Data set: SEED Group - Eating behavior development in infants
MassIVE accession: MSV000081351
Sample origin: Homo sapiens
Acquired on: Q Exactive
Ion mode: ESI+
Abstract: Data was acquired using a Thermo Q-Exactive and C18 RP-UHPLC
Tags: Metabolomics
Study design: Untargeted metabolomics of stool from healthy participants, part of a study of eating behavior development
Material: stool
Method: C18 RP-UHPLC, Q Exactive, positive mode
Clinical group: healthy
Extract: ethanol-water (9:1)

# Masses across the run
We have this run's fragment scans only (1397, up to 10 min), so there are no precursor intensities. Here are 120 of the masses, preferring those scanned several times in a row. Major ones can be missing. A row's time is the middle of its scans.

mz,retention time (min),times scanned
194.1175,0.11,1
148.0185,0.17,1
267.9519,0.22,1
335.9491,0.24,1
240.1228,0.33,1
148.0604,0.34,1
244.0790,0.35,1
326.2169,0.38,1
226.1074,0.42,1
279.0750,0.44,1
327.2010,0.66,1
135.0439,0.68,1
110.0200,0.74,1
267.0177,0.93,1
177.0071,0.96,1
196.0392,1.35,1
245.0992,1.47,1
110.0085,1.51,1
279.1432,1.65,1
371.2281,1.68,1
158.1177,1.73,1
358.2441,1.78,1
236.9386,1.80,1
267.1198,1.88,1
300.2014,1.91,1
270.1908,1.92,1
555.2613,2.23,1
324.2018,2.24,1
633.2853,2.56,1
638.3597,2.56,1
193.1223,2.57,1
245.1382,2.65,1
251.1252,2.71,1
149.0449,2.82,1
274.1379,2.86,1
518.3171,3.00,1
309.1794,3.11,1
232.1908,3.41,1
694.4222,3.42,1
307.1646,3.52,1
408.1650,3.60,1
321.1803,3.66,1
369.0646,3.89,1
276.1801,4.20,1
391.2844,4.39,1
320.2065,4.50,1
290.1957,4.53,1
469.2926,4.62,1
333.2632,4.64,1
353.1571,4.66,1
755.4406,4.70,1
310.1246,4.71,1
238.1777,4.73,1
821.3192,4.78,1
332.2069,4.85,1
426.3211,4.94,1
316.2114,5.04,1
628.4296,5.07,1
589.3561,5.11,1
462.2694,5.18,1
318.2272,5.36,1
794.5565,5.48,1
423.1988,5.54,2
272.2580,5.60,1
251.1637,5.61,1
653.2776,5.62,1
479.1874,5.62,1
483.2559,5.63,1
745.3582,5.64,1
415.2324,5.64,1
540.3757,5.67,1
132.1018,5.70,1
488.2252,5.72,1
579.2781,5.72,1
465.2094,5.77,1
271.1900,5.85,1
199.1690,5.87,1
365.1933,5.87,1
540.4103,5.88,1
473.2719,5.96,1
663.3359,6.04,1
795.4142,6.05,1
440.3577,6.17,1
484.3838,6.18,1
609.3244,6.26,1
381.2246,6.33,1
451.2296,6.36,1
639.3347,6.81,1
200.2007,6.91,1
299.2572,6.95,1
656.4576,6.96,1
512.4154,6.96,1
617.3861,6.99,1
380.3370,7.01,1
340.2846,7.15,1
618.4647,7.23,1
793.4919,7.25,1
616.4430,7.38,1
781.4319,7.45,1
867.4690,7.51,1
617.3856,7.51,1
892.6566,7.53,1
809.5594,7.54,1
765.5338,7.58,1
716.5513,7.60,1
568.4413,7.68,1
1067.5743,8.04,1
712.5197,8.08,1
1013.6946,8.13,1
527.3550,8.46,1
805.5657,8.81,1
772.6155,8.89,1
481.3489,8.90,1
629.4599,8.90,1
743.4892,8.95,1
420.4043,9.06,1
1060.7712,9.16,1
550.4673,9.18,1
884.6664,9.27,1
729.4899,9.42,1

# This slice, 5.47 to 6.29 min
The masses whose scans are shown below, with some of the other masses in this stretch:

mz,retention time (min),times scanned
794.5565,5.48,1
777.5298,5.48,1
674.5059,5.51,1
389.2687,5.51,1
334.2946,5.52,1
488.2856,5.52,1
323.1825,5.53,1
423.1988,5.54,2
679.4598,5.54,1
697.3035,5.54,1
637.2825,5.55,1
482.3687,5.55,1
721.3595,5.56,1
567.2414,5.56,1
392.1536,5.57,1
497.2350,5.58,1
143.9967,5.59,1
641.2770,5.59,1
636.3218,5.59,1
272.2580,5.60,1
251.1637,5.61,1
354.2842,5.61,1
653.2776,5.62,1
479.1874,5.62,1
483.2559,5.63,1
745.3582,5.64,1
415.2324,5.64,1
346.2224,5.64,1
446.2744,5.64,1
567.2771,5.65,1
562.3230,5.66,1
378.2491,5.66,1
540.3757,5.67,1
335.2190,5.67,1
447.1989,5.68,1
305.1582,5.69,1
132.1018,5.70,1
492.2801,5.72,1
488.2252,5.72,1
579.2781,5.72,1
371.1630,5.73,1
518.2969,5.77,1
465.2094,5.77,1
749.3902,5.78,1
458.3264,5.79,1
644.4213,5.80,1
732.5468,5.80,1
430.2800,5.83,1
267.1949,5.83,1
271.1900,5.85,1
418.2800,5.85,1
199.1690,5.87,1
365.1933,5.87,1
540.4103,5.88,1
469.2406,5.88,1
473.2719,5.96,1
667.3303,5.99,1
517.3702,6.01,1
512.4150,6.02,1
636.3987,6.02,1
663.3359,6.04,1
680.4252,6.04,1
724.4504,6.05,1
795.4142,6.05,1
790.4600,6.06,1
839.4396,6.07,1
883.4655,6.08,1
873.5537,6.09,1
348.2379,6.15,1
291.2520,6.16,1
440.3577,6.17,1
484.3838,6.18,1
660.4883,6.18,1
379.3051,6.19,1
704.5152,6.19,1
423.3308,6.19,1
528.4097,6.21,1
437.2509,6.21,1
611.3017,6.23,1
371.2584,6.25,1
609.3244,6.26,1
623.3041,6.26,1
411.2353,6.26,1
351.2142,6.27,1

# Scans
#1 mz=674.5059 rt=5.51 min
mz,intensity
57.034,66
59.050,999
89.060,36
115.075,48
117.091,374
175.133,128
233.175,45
[M+NH4]+ of C33H68O12: PPG (11), CC(O)COC(C)COC(C)COC(C)COC(C)COC(C)COC(C)COC(C)COC(C)COC(C)COC(C)CO. Class: Organooxygen compounds.
Chance of each structure for C33H68O12 [M+NH4]+: PPG (11), CC(O)COC(C)COC(C)COC(C)COC(C)COC(C)COC(C)COC(C)COC(C)COC(C)COC(C)CO: 0.94; other: 0.06
Annotated peaks: 57.034 = C3H5O+; 59.050 = C3H7O+; 115.075 = C6H11O2+; 117.091 = C6H13O2+; 175.133 = C9H19O3+; 233.175 = C12H25O4+

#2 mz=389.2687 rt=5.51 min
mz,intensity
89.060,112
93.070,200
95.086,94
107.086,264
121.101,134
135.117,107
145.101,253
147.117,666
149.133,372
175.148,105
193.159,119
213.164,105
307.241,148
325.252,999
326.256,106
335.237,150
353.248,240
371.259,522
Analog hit: Deoxycholic acid | CC(CCC(=O)O)C1CCC2C3CCC4CC(O)CCC4(C)C3CC(O)C12C | [M+H-H2O]+ | delta +13.9793 | +O -H2. That gives C24H37O4+. The link is tentative.
Annotated peaks: 93.070 = C7H9+; 95.086 = C7H11+; 107.086 = C8H11+; 121.101 = C9H13+; 135.117 = C10H15+; 145.101 = C11H13+; 147.117 = C11H15+; 149.133 = C11H17+; 175.148 = C13H19+; 325.252 = C23H33O+ loss of CH2O2 + H2O; 335.237 = C24H31O+ loss of 3 H2O; 353.248 = C24H33O2+ loss of 2 H2O; 371.259 = C24H35O3+ loss of H2O

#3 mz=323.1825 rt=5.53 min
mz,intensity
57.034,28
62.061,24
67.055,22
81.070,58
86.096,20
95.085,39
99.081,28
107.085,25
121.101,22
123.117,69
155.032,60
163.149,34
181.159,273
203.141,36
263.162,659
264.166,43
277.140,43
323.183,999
Likely formula C16H28O5 ([M+Na]+, ion C16H28NaO5+).
Annotated peaks: 57.034 = C3H5O+; 81.070 = C6H9+; 95.085 = C7H11+; 99.081 = C6H11O+; 123.117 = C9H15+; 155.032 = C5H8NaO4+; 163.149 = C12H19+; 181.159 = C12H21O+; 203.141 = C12H20NaO+; 263.162 = C14H24NaO3+ loss of C2H4O2; 277.140 = C14H22NaO4+ loss of C2H6O; 323.183 = C16H28NaO5+ (precursor)

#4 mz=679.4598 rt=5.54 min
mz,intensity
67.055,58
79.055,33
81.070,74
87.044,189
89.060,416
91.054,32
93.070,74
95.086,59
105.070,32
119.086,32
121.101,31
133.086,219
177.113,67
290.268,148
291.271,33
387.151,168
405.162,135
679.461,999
Comes out with scan 1, and together they fit one molecule, C33H68O12, as [M+NH4]+ there and [M+Na]+ here. [M+Na]+ of C33H68O12; best candidate, uncertain: PPG (11), CC(O)COC(C)COC(C)COC(C)COC(C)COC(C)COC(C)COC(C)COC(C)COC(C)COC(C)CO. Another ion of the same compound would help confirm this.
Annotated peaks: 67.055 = C5H7+; 79.055 = C6H7+; 81.070 = C6H9+; 87.044 = C4H7O2+; 89.060 = C4H9O2+; 91.054 = C7H7+; 93.070 = C7H9+; 95.086 = C7H11+; 105.070 = C8H9+; 119.086 = C9H11+; 121.101 = C9H13+; 177.113 = C8H17O4+; 679.461 = C33H68NaO12+ (precursor)

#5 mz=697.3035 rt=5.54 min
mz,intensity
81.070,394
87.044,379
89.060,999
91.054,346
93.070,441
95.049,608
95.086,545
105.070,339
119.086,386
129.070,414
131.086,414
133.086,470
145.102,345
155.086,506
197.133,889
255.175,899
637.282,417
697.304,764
Neutral losses: C2H4O2 to 637.282. Formula candidates: C29H49N2O17+ 0.81; C41H45O10+ 0.09. Assuming C29H49N2O17+: fragment formulas: 637.282 C27H45N2O15+, 255.175 C18H23O+, 197.133 C15H17+, 155.086 C12H11+, 145.102 C11H13+, 131.086 C10H11+, 129.070 C10H9+, 119.086 C9H11+, 105.070 C8H9+, 95.086 C7H11+, 95.049 C6H7O+, 93.070 C7H9+, 91.054 C7H7+, 89.060 C4H9O2+, 87.044 C4H7O2+, 81.070 C6H9+.

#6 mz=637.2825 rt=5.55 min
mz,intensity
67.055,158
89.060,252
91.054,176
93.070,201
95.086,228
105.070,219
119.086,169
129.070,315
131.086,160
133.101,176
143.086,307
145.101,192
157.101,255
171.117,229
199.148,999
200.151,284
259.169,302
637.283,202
Tentative composition C30H46NaO13+.
Annotated peaks: 67.055 = C5H7+; 89.060 = C4H9O2+; 91.054 = C7H7+; 93.070 = C7H9+; 95.086 = C7H11+; 105.070 = C8H9+; 119.086 = C9H11+; 129.070 = C10H9+; 131.086 = C10H11+; 143.086 = C11H11+; 145.101 = C11H13+; 157.101 = C12H13+; 171.117 = C13H15+; 199.148 = C15H19+; 259.169 = C17H23O2+; 637.283 = C30H46NaO13+ (precursor)

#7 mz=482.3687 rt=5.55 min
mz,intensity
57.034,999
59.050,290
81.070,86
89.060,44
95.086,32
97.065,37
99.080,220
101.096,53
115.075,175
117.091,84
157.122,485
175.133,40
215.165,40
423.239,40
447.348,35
Likely formula C24H48O8 ([M+NH4]+, ion C24H52NO8+).
Chance of each structure for C24H48O8 [M+NH4]+: C=CCOCC(C)OCC(C)OCC(C)OCC(C)OCC(C)OCC(C)OCC(C)O (in silico): 0.10; 1,5,9,13,17,21,25,29-octaoxacyclodotriacontane, C1COCCCOCCCOCCCOCCCOCCCOCCCOCCCOC1: 0.08; other: 0.82
Annotated peaks: 57.034 = C3H5O+; 59.050 = C3H7O+; 81.070 = C6H9+; 89.060 = C4H9O2+; 99.080 = C6H11O+; 101.096 = C6H13O+; 115.075 = C6H11O2+; 117.091 = C6H13O2+; 157.122 = C9H17O2+; 175.133 = C9H19O3+; 215.165 = C12H23O3+

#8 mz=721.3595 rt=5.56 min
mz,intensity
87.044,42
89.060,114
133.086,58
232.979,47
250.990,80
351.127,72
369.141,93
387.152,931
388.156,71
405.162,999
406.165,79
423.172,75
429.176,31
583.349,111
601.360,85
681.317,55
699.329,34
Low-mass fragments fit 89.060 C4H9O2+. Formula candidates: C34H57O16+ 0.11.

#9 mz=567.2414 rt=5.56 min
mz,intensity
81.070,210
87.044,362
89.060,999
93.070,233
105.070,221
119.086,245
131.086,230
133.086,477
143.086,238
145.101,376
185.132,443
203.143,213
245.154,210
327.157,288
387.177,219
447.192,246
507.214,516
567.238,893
Tentative composition C26H40NaO12+.
Annotated peaks: 81.070 = C6H9+; 87.044 = C4H7O2+; 89.060 = C4H9O2+; 93.070 = C7H9+; 105.070 = C8H9+; 119.086 = C9H11+; 131.086 = C10H11+; 143.086 = C11H11+; 145.101 = C11H13+; 185.132 = C14H17+; 203.143 = C14H19O+; 245.154 = C16H21O2+; 327.157 = C18H24NaO4+; 387.177 = C20H28NaO6+; 567.238 = C26H40NaO12+ (precursor)

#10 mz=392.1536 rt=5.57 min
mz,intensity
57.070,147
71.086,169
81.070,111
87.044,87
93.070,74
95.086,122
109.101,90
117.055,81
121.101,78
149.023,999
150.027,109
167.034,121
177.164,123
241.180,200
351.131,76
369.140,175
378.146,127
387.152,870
Low-mass fragments fit 121.101 C9H13+, 117.055 C5H9O3+, 109.101 C8H13+, 95.086 C7H11+, 93.070 C7H9+, 87.044 C4H7O2+, 81.070 C6H9+, 71.086 C5H11+, 57.070 C4H9+.

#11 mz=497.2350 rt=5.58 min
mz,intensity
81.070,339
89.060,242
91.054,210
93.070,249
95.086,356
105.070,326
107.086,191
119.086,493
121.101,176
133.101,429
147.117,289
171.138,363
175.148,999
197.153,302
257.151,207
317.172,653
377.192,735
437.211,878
Neutral losses: C6H12O6 to 317.172. Low-mass fragments fit 147.117 C11H15+, 121.101 C9H13+, 119.086 C9H11+, 107.086 C8H11+, 105.070 C8H9+, 95.086 C7H11+, 93.070 C7H9+, 91.054 C7H7+, 89.060 C4H9O2+, 81.070 C6H9+. Commonly read as 91.054 (benzyl or tropylium), 89.060 (polyethylene glycol unit), though other structures fit. Formula candidates: C20H37N2O12+ 0.13.

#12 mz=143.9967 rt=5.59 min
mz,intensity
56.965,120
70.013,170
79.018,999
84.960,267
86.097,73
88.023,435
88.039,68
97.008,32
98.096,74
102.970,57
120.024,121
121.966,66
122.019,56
Low-mass fragments fit 79.018 C5H3O+.

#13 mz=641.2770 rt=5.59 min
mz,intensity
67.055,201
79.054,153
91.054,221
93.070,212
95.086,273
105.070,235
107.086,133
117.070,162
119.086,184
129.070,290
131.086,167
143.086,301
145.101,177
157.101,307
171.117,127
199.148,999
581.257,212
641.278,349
Neutral losses: C2H4O2 to 581.257. Low-mass fragments fit 171.117 C13H15+, 157.101 C12H13+, 145.101 C11H13+, 143.086 C11H11+, 131.086 C10H11+, 129.070 C10H9+, 119.086 C9H11+, 117.070 C9H9+, 107.086 C8H11+, 105.070 C8H9+, 95.086 C7H11+, 93.070 C7H9+, 91.054 C7H7+, 79.054 C6H7+, 67.055 C5H7+. Commonly read as 91.054 (benzyl or tropylium), though other structures fit. Formula candidates: C26H45N2O16+ 0.23; C31H45O14+ 0.11.

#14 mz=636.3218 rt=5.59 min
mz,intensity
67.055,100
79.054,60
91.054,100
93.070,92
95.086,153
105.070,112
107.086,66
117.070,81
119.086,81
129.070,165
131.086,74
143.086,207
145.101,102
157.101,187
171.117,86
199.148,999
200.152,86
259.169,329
Low-mass fragments fit 171.117 C13H15+, 157.101 C12H13+, 145.101 C11H13+, 143.086 C11H11+, 131.086 C10H11+, 129.070 C10H9+, 119.086 C9H11+, 117.070 C9H9+, 107.086 C8H11+, 105.070 C8H9+, 95.086 C7H11+, 93.070 C7H9+, 91.054 C7H7+, 79.054 C6H7+, 67.055 C5H7+. Formula candidates: C29H50NO14+ 0.47.

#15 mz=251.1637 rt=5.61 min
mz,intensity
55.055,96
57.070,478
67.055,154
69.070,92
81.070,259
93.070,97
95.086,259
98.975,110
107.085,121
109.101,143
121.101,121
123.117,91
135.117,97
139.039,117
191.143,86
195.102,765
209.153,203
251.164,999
Likely formula C15H22O3 ([M+H]+, ion C15H23O3+).
Chance of each structure for C15H22O3 [M+H]+: 3,5-Di-Tert-Butyl-4-Hydroxybenzoic Acid, CC(C)(C)c1cc(C(=O)O)cc(C(C)(C)C)c1O: 0.15; other: 0.85
Annotated peaks: 55.055 = C4H7+; 57.070 = C4H9+; 67.055 = C5H7+; 69.070 = C5H9+; 81.070 = C6H9+; 93.070 = C7H9+; 95.086 = C7H11+; 107.085 = C8H11+; 109.101 = C8H13+; 121.101 = C9H13+; 123.117 = C9H15+; 135.117 = C10H15+; 139.039 = C7H7O3+; 191.143 = C13H19O+ loss of C2H4O2; 195.102 = C11H15O3+ loss of C4H8; 209.153 = C13H21O2+ loss of C2H2O; 251.164 = C15H23O3+ (precursor)

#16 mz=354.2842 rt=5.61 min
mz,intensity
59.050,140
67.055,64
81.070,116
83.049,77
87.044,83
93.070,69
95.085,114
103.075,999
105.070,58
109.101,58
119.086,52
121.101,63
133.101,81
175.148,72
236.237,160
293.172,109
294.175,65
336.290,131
Likely formula C17H36O6 ([M+NH4]+, ion C17H40NO6+). Class: Organooxygen compounds. A better scan would help confirm this.
Chance of each structure for C17H36O6 [M+NH4]+: CCCCCCOCCOCCOCCOCCOCCOC: 0.11; other: 0.89
Annotated peaks: 59.050 = C3H7O+; 67.055 = C5H7+; 81.070 = C6H9+; 83.049 = C5H7O+; 87.044 = C4H7O2+; 93.070 = C7H9+; 95.085 = C7H11+; 103.075 = C5H11O2+; 105.070 = C8H9+; 109.101 = C8H13+; 119.086 = C9H11+; 121.101 = C9H13+; 175.148 = C13H19+; 236.237 = C16H30N+

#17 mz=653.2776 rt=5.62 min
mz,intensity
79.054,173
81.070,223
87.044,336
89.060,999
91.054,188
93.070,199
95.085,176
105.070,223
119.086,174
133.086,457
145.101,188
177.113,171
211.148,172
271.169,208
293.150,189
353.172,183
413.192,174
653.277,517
Low-mass fragments fit 145.101 C11H13+, 119.086 C9H11+, 105.070 C8H9+, 95.085 C7H11+, 93.070 C7H9+, 91.054 C7H7+, 89.060 C4H9O2+, 87.044 C4H7O2+, 81.070 C6H9+, 79.054 C6H7+. Commonly read as 91.054 (benzyl or tropylium), 89.060 (polyethylene glycol unit), though other structures fit. Formula candidates: C25H50O17P+ 0.17; C27H45N2O16+ 0.12.

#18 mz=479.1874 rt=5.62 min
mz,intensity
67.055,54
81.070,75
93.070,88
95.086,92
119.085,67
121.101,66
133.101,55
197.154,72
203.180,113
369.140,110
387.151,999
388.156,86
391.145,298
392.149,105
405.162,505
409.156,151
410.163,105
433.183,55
Low-mass fragments fit 121.101 C9H13+, 119.085 C9H11+, 95.086 C7H11+, 93.070 C7H9+, 81.070 C6H9+, 67.055 C5H7+.

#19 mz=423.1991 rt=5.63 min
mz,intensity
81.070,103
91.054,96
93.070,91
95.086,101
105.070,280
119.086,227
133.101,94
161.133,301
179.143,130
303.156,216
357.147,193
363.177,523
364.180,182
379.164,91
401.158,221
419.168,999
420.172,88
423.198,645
Likely formula C20H32O8 ([M+Na]+, ion C20H32NaO8+). Class: Carboxylic acids and derivatives.
Annotated peaks: 81.070 = C6H9+; 91.054 = C7H7+; 93.070 = C7H9+; 95.086 = C7H11+; 105.070 = C8H9+; 119.086 = C9H11+; 161.133 = C12H17+; 179.143 = C12H19O+; 303.156 = C16H24NaO4+; 363.177 = C18H28NaO6+ loss of C2H4O2; 423.198 = C20H32NaO8+ (precursor)

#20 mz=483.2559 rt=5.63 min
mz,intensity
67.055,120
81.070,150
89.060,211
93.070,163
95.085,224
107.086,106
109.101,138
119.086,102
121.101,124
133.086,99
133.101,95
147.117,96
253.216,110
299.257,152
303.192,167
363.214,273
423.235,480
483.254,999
Tentative composition C23H40NaO9+.
Annotated peaks: 67.055 = C5H7+; 81.070 = C6H9+; 89.060 = C4H9O2+; 93.070 = C7H9+; 95.085 = C7H11+; 107.086 = C8H11+; 109.101 = C8H13+; 119.086 = C9H11+; 121.101 = C9H13+; 147.117 = C11H15+; 253.216 = C16H29O2+; 299.257 = C18H35O3+; 303.192 = C17H28NaO3+; 363.214 = C19H32NaO5+; 423.235 = C21H36NaO7+ loss of C2H4O2; 483.254 = C23H40NaO9+ (precursor)

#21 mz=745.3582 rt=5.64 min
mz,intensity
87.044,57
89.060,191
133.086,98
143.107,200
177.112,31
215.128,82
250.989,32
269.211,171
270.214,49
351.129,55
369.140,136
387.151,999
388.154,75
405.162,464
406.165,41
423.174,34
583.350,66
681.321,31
Low-mass fragments fit 89.060 C4H9O2+, 87.044 C4H7O2+. Commonly read as 89.060 (polyethylene glycol unit), though other structures fit.

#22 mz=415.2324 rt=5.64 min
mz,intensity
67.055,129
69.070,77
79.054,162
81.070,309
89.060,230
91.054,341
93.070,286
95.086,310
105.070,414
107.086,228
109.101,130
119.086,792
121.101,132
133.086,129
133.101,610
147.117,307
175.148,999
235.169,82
Likely formula C21H34O8 ([M+H]+, ion C21H35O8+).
Chance of each structure for C21H34O8 [M+H]+: CC(=O)OC(C)C=CC1=C(C)CC(OC2OC(CO)C(O)C(O)C2O)CC1(C)C (in silico): 0.11; other: 0.89
Annotated peaks: 67.055 = C5H7+; 69.070 = C5H9+; 79.054 = C6H7+; 81.070 = C6H9+; 89.060 = C4H9O2+; 91.054 = C7H7+; 93.070 = C7H9+; 95.086 = C7H11+; 105.070 = C8H9+; 107.086 = C8H11+; 109.101 = C8H13+; 119.086 = C9H11+; 121.101 = C9H13+; 147.117 = C11H15+; 175.148 = C13H19+; 235.169 = C15H23O2+

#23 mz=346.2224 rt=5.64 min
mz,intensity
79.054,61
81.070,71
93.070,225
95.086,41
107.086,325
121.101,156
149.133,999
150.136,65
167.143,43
Likely formula C17H28O6 ([M+NH4]+, ion C17H32NO6+).
Annotated peaks: 79.054 = C6H7+; 81.070 = C6H9+; 93.070 = C7H9+; 95.086 = C7H11+; 107.086 = C8H11+; 121.101 = C9H13+; 149.133 = C11H17+; 167.143 = C11H19O+

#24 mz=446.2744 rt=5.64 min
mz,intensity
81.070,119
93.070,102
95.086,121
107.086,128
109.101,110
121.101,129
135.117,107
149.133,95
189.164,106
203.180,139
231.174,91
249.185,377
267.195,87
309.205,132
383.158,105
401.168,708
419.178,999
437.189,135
Likely formula C22H36O8 ([M+NH4]+, ion C22H40NO8+). Some main peaks are unassigned, so the spectrum may be mixed.

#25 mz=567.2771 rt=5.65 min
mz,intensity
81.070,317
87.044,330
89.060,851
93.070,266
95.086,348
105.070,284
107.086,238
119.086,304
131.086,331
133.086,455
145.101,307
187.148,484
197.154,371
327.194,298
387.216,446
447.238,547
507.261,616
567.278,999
Likely formula C27H44O11 ([M+Na]+, ion C27H44NaO11+). Another ion of the same compound would help confirm this.
Annotated peaks: 81.070 = C6H9+; 87.044 = C4H7O2+; 89.060 = C4H9O2+; 93.070 = C7H9+; 95.086 = C7H11+; 105.070 = C8H9+; 107.086 = C8H11+; 119.086 = C9H11+; 131.086 = C10H11+; 145.101 = C11H13+; 187.148 = C14H19+; 197.154 = C12H21O2+; 327.194 = C19H28NaO3+; 387.216 = C21H32NaO5+; 507.261 = C27H39O9+; 567.278 = C27H44NaO11+ (precursor)

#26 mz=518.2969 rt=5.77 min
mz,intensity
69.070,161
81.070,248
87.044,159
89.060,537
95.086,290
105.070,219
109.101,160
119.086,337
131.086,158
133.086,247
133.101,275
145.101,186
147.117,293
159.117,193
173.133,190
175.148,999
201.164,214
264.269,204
Formula candidates: C25H44NO10+ 0.51. Assuming C25H44NO10+: fragment formulas: 264.269 C18H34N+, 201.164 C15H21+, 175.148 C13H19+, 173.133 C13H17+, 159.117 C12H15+, 147.117 C11H15+, 145.101 C11H13+, 131.086 C10H11+, 119.086 C9H11+, 109.101 C8H13+, 105.070 C8H9+, 95.086 C7H11+, 89.060 C4H9O2+, 87.044 C4H7O2+, 81.070 C6H9+, 69.070 C5H9+.

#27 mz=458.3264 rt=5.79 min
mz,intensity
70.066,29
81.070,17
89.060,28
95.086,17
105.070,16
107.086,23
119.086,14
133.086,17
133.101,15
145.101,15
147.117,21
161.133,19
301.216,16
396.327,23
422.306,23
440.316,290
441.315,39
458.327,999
The ion is C28H44NO4+.
Annotated peaks: 70.066 = C4H8N+; 81.070 = C6H9+; 95.086 = C7H11+; 105.070 = C8H9+; 107.086 = C8H11+; 119.086 = C9H11+; 145.101 = C11H13+; 147.117 = C11H15+; 161.133 = C12H17+; 301.216 = C20H29O2+; 396.327 = C27H42NO+ loss of CH2O3; 422.306 = C28H40NO2+ loss of 2 H2O; 440.316 = C28H42NO3+ loss of H2O; 458.327 = C28H44NO4+ (precursor)

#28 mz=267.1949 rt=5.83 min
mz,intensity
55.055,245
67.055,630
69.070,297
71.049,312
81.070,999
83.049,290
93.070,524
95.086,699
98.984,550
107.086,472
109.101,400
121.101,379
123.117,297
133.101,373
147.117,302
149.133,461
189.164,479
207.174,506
The ion is C16H27O3+.
Annotated peaks: 55.055 = C4H7+; 67.055 = C5H7+; 69.070 = C5H9+; 71.049 = C4H7O+; 81.070 = C6H9+; 83.049 = C5H7O+; 93.070 = C7H9+; 95.086 = C7H11+; 107.086 = C8H11+; 109.101 = C8H13+; 121.101 = C9H13+; 123.117 = C9H15+; 147.117 = C11H15+; 149.133 = C11H17+; 189.164 = C14H21+ loss of C2H6O3; 207.174 = C14H23O+ loss of C2H4O2

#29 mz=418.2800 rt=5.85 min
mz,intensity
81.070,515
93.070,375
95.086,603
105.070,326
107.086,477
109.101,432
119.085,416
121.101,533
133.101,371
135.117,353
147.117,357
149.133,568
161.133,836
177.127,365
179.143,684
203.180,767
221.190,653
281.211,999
Likely formula C21H36O7 ([M+NH4]+, ion C21H40NO7+).
Annotated peaks: 81.070 = C6H9+; 93.070 = C7H9+; 95.086 = C7H11+; 105.070 = C8H9+; 107.086 = C8H11+; 109.101 = C8H13+; 119.085 = C9H11+; 121.101 = C9H13+; 135.117 = C10H15+; 147.117 = C11H15+; 149.133 = C11H17+; 161.133 = C12H17+; 177.127 = C12H17O+; 179.143 = C12H19O+; 203.180 = C15H23+; 221.190 = C15H25O+; 281.211 = C17H29O3+

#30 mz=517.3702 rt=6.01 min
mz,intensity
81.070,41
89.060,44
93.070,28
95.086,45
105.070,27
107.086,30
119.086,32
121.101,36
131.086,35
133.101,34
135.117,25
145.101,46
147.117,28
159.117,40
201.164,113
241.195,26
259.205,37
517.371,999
Likely formula C26H54O8 ([M+Na]+, ion C26H54NaO8+). Class: Organooxygen compounds. Another ion of the same compound would help confirm this.
Annotated peaks: 81.070 = C6H9+; 89.060 = C4H9O2+; 93.070 = C7H9+; 95.086 = C7H11+; 105.070 = C8H9+; 107.086 = C8H11+; 119.086 = C9H11+; 121.101 = C9H13+; 131.086 = C10H11+; 135.117 = C10H15+; 145.101 = C11H13+; 147.117 = C11H15+; 159.117 = C12H15+; 201.164 = C15H21+; 241.195 = C18H25+; 259.205 = C18H27O+; 517.371 = C26H54NaO8+ (precursor)

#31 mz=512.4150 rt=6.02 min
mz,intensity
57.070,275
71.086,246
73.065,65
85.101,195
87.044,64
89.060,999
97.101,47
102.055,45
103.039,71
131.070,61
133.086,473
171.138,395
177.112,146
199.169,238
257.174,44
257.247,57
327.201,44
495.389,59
Elutes with scan 30, and together they fit one molecule, C26H54O8, as [M+Na]+ there and [M+NH4]+ here. Tentatively Dodecylheptaglycol, CCCCCCCCCCCCOCCOCCOCCOCCOCCOCCOCCO or a related isomer (C26H54O8, [M+NH4]+). Class: Organooxygen compounds.
Annotated peaks: 57.070 = C4H9+; 71.086 = C5H11+; 73.065 = C4H9O+; 85.101 = C6H13+; 87.044 = C4H7O2+; 89.060 = C4H9O2+; 97.101 = C7H13+; 103.039 = C4H7O3+; 131.070 = C6H11O3+; 171.138 = C10H19O2+; 177.112 = C8H17O4+; 199.169 = C12H23O2+; 257.174 = C14H25O4+; 257.247 = C16H33O2+; 327.201 = C14H31O8+; 495.389 = C26H55O8+ loss of NH3

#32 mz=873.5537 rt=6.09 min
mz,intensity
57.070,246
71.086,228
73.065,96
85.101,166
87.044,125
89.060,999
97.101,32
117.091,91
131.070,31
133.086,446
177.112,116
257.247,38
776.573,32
Low-mass fragments fit 89.060 C4H9O2+, 87.044 C4H7O2+, 85.101 C6H13+, 73.065 C4H9O+, 71.086 C5H11+, 57.070 C4H9+. Commonly read as 89.060 (polyethylene glycol unit), though other structures fit.

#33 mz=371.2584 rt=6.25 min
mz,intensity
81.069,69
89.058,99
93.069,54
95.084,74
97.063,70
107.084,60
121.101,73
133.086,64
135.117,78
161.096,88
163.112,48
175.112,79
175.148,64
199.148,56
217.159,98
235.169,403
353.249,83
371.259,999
Level 3: C24H34O3 | [M+H]+ | C1CC(=O)CC2=CC=C3C(CCC4(C)C3CCC4C(C)CCC(=O)O)C12C or isomer.
Annotated peaks: 121.101 = C9H13+; 135.117 = C10H15+; 161.096 = C11H13O+; 163.112 = C11H15O+; 175.112 = C12H15O+; 175.148 = C13H19+; 199.148 = C15H19+; 217.159 = C15H21O+; 235.169 = C15H23O2+; 353.249 = C24H33O2+ loss of H2O; 371.259 = C24H35O3+ (precursor)

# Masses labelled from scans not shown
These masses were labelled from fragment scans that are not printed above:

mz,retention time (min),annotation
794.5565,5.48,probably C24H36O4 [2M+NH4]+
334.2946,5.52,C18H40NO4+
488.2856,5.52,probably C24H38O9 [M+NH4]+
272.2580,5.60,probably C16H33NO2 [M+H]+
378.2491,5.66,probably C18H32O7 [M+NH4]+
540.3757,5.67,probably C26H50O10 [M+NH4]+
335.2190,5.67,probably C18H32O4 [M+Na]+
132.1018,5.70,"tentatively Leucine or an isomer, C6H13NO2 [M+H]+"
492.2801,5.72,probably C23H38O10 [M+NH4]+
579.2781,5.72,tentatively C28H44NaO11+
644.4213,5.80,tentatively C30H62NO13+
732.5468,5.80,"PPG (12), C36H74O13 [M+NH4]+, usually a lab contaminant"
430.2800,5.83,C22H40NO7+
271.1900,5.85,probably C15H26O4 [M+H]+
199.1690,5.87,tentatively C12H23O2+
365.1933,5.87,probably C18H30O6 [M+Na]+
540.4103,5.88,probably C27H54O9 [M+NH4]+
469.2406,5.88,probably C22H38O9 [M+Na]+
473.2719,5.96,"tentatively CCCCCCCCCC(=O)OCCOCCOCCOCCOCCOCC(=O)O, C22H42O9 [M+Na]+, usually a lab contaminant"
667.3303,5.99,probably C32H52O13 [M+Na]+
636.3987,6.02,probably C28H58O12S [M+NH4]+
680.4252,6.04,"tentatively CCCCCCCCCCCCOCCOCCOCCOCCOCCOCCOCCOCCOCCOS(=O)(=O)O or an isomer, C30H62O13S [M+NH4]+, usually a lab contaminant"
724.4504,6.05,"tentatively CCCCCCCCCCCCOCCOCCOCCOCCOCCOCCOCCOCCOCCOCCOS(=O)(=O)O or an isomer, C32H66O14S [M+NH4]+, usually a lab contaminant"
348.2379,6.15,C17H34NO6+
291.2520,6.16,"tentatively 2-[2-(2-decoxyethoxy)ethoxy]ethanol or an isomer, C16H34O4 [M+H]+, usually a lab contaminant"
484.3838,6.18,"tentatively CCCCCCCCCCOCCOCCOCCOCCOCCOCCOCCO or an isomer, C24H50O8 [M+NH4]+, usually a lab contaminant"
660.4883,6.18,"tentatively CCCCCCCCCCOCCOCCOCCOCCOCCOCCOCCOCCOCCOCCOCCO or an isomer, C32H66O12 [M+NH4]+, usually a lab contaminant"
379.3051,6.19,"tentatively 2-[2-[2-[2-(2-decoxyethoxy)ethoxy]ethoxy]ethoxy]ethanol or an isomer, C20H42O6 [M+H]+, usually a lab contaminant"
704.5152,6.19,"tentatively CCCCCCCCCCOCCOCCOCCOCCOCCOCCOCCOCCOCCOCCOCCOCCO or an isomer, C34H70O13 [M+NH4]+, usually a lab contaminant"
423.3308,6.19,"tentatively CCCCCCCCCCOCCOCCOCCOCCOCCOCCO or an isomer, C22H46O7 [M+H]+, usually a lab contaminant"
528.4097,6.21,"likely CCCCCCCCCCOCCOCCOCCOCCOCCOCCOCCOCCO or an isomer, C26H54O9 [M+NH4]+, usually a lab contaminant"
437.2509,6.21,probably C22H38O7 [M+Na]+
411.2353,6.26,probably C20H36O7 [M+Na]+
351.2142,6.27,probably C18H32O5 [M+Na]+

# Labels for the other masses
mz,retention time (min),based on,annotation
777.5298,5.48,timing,probably [2M+H]+ of the molecule that gives 794.5565 (C24H36O4)
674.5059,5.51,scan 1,"PPG (11), C33H68O12 [M+NH4]+, usually a lab contaminant"
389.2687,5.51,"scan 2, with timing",probably [M+H]+ of the molecule that gives 794.5565 (C24H36O4)
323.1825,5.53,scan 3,probably C16H28O5 [M+Na]+
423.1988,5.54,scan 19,probably C20H32O8 [M+Na]+
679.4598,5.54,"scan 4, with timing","probably [M+Na]+ of the molecule that gives 674.5059 (PPG (11)), usually a lab contaminant"
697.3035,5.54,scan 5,unassigned
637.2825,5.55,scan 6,tentatively C30H46NaO13+
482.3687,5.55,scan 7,probably C24H48O8 [M+NH4]+
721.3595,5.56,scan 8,unassigned
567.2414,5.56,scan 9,tentatively C26H40NaO12+
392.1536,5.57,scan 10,unassigned
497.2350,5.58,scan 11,unassigned
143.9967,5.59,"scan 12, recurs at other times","unassigned (perhaps background, or a peak's tail)"
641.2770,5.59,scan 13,unassigned
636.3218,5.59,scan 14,unassigned
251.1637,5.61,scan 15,probably C15H22O3 [M+H]+
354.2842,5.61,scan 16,probably C17H36O6 [M+NH4]+
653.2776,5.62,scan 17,unassigned
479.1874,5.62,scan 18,unassigned
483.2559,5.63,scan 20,tentatively C23H40NaO9+
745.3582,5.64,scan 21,unassigned
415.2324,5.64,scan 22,probably C21H34O8 [M+H]+
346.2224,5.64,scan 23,probably C17H28O6 [M+NH4]+
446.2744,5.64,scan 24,probably C22H36O8 [M+NH4]+ (the spectrum may be mixed)
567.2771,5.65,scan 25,probably C27H44O11 [M+Na]+
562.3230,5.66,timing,probably [M+NH4]+ of the molecule that gives 567.2771 (C27H44O11)
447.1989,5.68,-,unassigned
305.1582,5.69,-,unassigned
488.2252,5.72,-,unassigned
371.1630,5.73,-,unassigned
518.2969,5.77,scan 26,unassigned
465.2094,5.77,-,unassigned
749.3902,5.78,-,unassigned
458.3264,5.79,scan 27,C28H44NO4+
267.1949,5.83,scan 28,C16H27O3+
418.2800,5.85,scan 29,probably C21H36O7 [M+NH4]+
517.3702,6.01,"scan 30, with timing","probably [M+Na]+ of the molecule that gives 512.4150 (tentatively Dodecylheptaglycol or an isomer), usually a lab contaminant"
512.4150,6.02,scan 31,"tentatively Dodecylheptaglycol or an isomer, C26H54O8 [M+NH4]+, usually a lab contaminant"
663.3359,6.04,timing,probably [M+2Na-H]+ of the molecule that gives 636.3987 (C28H58O12S)
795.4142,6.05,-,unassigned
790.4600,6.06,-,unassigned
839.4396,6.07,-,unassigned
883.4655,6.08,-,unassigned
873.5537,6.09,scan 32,unassigned
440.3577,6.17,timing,"probably [M+NH4]+ of the molecule that gives 423.3308 (tentatively CCCCCCCCCCOCCOCCOCCOCCOCCOCCO or an isomer), usually a lab contaminant"
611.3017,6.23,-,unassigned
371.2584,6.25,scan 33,"tentatively CC(CCC(=O)O)C1CCC2C3=CC=C4CC(=O)CCC4(C)C3CCC21C or an isomer, C24H34O3 [M+H]+"
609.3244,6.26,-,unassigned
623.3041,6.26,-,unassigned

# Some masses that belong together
- At 5.48 min, 3 masses probably come from one molecule, C24H36O4: 794.5565 [2M+NH4]+, 389.2687 [M+H]+ and 777.5298 [2M+H]+.
- At 5.51 min, 2 masses probably come from one molecule, PPG (11) (C33H68O12), usually a lab contaminant: 674.5059 [M+NH4]+ and 679.4598 [M+Na]+.
- At 5.65 min, 2 masses probably come from one molecule, C27H44O11: 567.2771 [M+Na]+ and 562.3230 [M+NH4]+.
- At 6.02 min, 2 masses probably come from one molecule, tentatively Dodecylheptaglycol or an isomer (C26H54O8), usually a lab contaminant: 512.4150 [M+NH4]+ and 517.3702 [M+Na]+.
- At 6.02 min, 2 masses probably come from one molecule, C28H58O12S: 636.3987 [M+NH4]+ and 663.3359 [M+2Na-H]+.
- At 6.19 min, 2 masses probably come from one molecule, tentatively CCCCCCCCCCOCCOCCOCCOCCOCCOCCO or an isomer (C22H46O7), usually a lab contaminant: 423.3308 [M+H]+ and 440.3577 [M+NH4]+.